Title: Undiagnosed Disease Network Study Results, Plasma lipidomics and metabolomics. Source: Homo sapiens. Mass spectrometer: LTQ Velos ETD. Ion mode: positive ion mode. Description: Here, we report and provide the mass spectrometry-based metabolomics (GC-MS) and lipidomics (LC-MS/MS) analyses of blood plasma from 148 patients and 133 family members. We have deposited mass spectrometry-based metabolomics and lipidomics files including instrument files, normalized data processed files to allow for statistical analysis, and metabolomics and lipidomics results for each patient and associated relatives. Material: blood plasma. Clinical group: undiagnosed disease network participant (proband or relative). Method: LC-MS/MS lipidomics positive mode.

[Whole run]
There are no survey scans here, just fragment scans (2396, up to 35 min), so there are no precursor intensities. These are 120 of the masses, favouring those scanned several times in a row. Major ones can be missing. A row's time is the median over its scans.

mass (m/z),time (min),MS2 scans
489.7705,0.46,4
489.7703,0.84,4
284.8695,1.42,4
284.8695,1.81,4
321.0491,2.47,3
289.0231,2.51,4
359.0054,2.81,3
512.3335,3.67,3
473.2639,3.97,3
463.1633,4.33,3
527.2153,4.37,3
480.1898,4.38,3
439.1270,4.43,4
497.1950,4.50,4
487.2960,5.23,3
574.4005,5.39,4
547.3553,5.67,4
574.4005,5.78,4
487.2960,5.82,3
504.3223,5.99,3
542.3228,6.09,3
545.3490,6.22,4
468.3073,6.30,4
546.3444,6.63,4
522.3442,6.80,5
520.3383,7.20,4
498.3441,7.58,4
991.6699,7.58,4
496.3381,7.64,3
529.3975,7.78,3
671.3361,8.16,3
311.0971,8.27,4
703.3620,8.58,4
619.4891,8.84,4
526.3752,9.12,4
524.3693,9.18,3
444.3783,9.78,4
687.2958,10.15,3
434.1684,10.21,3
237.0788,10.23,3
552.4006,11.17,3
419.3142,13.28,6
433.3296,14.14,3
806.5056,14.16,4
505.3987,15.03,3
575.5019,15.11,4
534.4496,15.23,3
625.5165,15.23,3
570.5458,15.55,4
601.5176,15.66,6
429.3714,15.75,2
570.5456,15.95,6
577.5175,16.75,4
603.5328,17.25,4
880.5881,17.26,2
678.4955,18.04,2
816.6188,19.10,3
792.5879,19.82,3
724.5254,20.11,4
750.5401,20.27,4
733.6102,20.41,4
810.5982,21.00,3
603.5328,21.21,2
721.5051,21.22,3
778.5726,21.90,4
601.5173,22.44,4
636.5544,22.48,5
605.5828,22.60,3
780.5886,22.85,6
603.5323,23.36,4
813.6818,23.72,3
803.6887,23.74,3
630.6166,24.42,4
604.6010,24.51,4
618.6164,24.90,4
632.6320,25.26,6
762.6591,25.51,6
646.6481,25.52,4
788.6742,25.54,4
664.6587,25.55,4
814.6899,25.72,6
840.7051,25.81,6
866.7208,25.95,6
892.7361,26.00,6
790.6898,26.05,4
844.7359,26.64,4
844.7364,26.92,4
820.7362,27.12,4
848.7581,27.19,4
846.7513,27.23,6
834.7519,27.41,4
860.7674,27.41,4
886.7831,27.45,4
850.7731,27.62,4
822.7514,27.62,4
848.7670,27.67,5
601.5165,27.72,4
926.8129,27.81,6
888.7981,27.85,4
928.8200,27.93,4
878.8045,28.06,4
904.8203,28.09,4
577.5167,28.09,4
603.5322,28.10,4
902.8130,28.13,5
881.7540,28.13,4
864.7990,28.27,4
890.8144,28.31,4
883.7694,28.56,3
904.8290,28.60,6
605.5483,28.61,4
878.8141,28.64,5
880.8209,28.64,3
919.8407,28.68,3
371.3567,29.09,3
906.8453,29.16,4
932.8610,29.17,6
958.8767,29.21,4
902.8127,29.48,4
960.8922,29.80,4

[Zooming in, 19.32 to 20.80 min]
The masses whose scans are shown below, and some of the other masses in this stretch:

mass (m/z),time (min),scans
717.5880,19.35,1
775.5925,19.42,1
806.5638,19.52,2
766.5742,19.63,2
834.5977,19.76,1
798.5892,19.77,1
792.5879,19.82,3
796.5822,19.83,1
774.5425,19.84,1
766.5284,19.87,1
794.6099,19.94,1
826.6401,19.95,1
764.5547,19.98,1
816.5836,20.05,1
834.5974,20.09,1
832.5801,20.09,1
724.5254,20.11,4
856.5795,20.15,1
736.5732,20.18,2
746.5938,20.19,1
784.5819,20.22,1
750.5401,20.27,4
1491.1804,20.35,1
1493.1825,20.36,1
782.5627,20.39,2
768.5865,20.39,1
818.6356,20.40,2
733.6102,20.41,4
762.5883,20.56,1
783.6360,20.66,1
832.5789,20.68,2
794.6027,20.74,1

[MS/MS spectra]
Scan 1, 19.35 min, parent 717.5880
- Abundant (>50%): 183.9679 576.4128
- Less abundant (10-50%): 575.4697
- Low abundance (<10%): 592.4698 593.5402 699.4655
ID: Tentative composition C40H82N2O6P+. This scan alone may not settle the call. Some main peaks are unassigned, so the spectrum may be mixed.

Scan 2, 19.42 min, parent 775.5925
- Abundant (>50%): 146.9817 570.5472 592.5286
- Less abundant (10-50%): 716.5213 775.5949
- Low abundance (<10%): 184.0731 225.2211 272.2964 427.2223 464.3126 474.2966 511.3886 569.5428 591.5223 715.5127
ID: Tentative composition C42H84N2O8P+. This scan alone may not settle the call.
Assigned peaks:
- 184.0731 C5H15NO4P+
- 474.2966 C24H45NO6P+
- 592.5286 C37H70NO4+ (loss of C5H14NO4P)
- 716.5213 C39H75NO8P+ (loss of C3H9N)
- 775.5949 C42H84N2O8P+ (precursor)

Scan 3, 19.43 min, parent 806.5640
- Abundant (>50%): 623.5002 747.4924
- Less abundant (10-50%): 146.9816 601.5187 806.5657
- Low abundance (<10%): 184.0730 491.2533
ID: Likely the lipid PC 36:3 (C44H82NO8P, [M+Na]+).
Assigned peaks:
- 146.9816 C2H5NaO4P+
- 601.5187 C39H69O4+
- 747.4924 C41H73NaO8P+ (loss of C3H9N)
- 806.5657 C44H82NNaO8P+ (precursor)

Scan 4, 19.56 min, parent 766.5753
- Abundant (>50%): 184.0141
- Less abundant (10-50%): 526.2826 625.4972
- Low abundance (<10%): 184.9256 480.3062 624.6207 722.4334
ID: Tentative composition C44H81NO7P+. This scan alone may not settle the call.

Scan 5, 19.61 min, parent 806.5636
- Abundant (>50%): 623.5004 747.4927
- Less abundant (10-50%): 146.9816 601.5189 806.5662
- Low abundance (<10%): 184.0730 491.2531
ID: Likely the lipid PC 36:3 (C44H82NO8P, [M+Na]+).
Assigned peaks:
- 146.9816 C2H5NaO4P+
- 601.5189 C39H69O4+
- 747.4927 C41H73NaO8P+ (loss of C3H9N)
- 806.5662 C44H82NNaO8P+ (precursor)

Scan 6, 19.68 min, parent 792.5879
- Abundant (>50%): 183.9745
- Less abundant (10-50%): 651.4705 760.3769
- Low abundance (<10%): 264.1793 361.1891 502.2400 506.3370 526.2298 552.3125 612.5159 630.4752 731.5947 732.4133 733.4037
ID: Tentative composition C46H83NO7P+. Some main peaks are unassigned, so the spectrum may be mixed.

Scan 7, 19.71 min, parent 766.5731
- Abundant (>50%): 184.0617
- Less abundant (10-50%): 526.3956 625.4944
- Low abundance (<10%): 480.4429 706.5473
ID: The ion is C44H81NO7P+. This scan alone may not settle the call.

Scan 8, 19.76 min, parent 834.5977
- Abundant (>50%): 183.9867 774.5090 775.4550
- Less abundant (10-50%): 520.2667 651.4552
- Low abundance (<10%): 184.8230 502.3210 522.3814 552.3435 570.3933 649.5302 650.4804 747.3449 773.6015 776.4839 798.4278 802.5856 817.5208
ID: Tentative composition C48H85NO8P+. This scan alone may not settle the call. Some main peaks are unassigned, so the spectrum may be mixed.

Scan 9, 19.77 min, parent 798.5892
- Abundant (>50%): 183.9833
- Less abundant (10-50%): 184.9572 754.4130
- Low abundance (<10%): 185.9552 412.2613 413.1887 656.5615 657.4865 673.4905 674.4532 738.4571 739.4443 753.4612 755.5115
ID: Tentative composition C45H83NO8P+. The selected precursor is its M+2 isotope peak.

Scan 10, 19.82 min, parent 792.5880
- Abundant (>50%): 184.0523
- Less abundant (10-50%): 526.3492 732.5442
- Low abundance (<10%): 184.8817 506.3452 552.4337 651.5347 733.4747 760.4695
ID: Tentatively the lipid PC 38:4 (C46H84NO8P, [M+H-H2O]+).
Assigned peaks:
- 651.5347 C43H71O4+
- 732.5442 C44H77O6P+•

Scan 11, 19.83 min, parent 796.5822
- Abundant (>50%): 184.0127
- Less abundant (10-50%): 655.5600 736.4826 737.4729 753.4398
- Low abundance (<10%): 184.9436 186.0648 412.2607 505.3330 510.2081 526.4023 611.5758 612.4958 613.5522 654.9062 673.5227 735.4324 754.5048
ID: Tentative composition C45H83NO8P+. Likely class: Glycerophospholipids.

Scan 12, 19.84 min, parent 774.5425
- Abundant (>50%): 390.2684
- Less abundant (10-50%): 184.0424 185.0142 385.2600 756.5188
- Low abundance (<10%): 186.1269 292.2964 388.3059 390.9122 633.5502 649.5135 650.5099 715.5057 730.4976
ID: Tentative composition C45H77NO7P+. Likely class: Glycerophospholipids. This scan alone may not settle the call.
Assigned peaks:
- 385.2600 C24H35NO3+•

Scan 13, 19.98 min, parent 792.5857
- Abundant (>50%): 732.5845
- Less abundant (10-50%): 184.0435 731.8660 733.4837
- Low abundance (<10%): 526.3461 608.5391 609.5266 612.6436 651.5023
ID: Tentative composition C46H83NO7P+. This scan alone may not settle the call.

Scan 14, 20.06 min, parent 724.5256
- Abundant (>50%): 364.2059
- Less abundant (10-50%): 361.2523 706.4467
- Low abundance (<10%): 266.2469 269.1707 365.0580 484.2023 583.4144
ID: Tentative composition C41H75NO7P+. This scan alone may not settle the call.

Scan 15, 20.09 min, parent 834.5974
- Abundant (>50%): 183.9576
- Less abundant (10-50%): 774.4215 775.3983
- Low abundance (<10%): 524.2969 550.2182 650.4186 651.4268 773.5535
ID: The ion is C48H85NO8P+. This scan alone may not settle the call. Some main peaks are unassigned, so the spectrum may be mixed.

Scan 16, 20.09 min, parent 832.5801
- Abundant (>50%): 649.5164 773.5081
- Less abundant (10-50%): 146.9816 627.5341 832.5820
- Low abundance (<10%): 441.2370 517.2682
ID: Tentatively the lipid PC 38:4 (C46H84NO8P, [M+Na]+).
Assigned peaks:
- 146.9816 C2H5NaO4P+
- 627.5341 C41H71O4+
- 773.5081 C43H75NaO8P+ (loss of C3H9N)
- 832.5820 C46H84NNaO8P+ (precursor)

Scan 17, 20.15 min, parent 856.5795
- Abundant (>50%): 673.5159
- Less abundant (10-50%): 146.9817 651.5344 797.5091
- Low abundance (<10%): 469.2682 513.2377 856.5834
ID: Tentatively the lipid PC 40:6 (C48H84NO8P, [M+Na]+).
Assigned peaks:
- 146.9817 C2H5NaO4P+
- 651.5344 C43H71O4+
- 797.5091 C45H75NaO8P+ (loss of C3H9N)
- 856.5834 C48H84NNaO8P+ (precursor)

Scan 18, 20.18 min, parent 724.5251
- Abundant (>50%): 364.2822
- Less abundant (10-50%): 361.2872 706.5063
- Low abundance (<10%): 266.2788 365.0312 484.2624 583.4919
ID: Tentative composition C41H75NO7P+. This scan alone may not settle the call.

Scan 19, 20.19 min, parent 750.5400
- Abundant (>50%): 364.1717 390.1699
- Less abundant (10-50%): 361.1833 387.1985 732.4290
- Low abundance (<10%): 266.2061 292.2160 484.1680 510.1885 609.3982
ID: The ion is C43H77NO7P+. This scan alone may not settle the call.

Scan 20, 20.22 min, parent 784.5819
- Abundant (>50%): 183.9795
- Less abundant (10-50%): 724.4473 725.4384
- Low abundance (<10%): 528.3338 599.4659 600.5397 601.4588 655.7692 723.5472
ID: Likely the lipid PC 36:3 (C44H82NO8P, [M+H]+).

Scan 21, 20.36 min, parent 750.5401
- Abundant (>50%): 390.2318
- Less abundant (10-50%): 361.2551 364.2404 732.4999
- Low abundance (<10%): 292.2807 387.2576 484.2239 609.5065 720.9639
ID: Likely the lipid PE 38:4 (C43H78NO8P, [M+H-H2O]+).
Assigned peaks:
- 390.2318 C23H35O3P+•

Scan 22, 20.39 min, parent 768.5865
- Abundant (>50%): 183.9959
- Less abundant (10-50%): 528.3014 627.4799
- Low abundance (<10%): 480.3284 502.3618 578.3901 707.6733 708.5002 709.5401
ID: Tentative composition C44H83NO7P+. This scan alone may not settle the call.

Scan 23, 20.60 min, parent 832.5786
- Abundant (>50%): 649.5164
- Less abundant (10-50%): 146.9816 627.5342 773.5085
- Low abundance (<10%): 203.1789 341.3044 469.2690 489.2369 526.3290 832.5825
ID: Tentatively the lipid PC 38:4 (C46H84NO8P, [M+Na]+).
Assigned peaks:
- 146.9816 C2H5NaO4P+
- 341.3044 C21H41O3+
- 489.2369 C25H39NaO6P+
- 627.5342 C41H71O4+
- 773.5085 C43H75NaO8P+ (loss of C3H9N)
- 832.5825 C46H84NNaO8P+ (precursor)

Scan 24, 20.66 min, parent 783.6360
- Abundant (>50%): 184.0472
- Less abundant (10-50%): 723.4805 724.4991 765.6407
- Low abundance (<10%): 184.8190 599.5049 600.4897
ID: The ion is C45H88N2O6P+. This scan alone may not settle the call.

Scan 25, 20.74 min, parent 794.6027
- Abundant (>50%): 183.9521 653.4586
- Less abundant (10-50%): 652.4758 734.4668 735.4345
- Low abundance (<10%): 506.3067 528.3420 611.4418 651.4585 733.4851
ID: Tentative composition C46H85NO7P+. This scan alone may not settle the call. Some main peaks are unassigned, so the spectrum may be mixed.

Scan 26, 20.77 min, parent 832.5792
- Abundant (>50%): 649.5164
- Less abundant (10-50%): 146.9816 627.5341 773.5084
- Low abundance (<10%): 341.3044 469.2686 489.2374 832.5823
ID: Tentatively the lipid PC 38:4 (C46H84NO8P, [M+Na]+).
Assigned peaks:
- 146.9816 C2H5NaO4P+
- 341.3044 C21H41O3+
- 489.2374 C25H39NaO6P+
- 627.5341 C41H71O4+
- 773.5084 C43H75NaO8P+ (loss of C3H9N)
- 832.5823 C46H84NNaO8P+ (precursor)

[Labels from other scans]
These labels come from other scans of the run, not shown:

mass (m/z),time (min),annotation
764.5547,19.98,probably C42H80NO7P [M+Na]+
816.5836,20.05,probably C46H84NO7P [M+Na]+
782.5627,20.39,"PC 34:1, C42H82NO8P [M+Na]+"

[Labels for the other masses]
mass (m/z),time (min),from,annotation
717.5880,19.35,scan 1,tentatively C40H82N2O6P+ (the spectrum may be mixed)
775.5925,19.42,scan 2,tentatively C42H84N2O8P+
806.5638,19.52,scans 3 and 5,"likely PC 36:3, C44H82NO8P [M+Na]+"
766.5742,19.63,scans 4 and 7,tentatively C44H81NO7P+
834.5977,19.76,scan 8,tentatively C48H85NO8P+ (the spectrum may be mixed)
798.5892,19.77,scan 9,perhaps an isotope peak of C45H83NO8P+
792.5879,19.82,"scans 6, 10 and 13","tentatively PC 38:4, C46H84NO8P [M+H-H2O]+"
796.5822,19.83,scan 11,tentatively C45H83NO8P+
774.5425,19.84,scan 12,tentatively C45H77NO7P+
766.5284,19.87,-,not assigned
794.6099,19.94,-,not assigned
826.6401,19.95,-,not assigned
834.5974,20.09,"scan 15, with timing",probably [M+H]+ of the molecule that gives 856.5795 (tentatively PC 40:6)
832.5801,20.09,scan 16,"tentatively PC 38:4, C46H84NO8P [M+Na]+"
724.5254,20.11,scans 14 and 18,tentatively C41H75NO7P+
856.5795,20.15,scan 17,"tentatively PC 40:6, C48H84NO8P [M+Na]+"
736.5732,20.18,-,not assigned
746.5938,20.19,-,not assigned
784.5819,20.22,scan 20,"likely PC 36:3, C44H82NO8P [M+H]+"
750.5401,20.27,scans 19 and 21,"likely PE 38:4, C43H78NO8P [M+H-H2O]+"
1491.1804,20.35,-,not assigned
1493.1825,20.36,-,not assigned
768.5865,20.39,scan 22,tentatively C44H83NO7P+
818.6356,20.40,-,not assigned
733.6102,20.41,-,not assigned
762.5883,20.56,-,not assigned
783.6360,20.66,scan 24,probably C45H88N2O6P+
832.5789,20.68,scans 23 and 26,"tentatively PC 38:4, C46H84NO8P [M+Na]+"
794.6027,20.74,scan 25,tentatively C46H85NO7P+ (the spectrum may be mixed)

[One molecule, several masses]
- At 20.15 min, 2 masses probably come from one molecule, tentatively PC 40:6 (C48H84NO8P): 856.5795 [M+Na]+ and 834.5974 [M+H]+.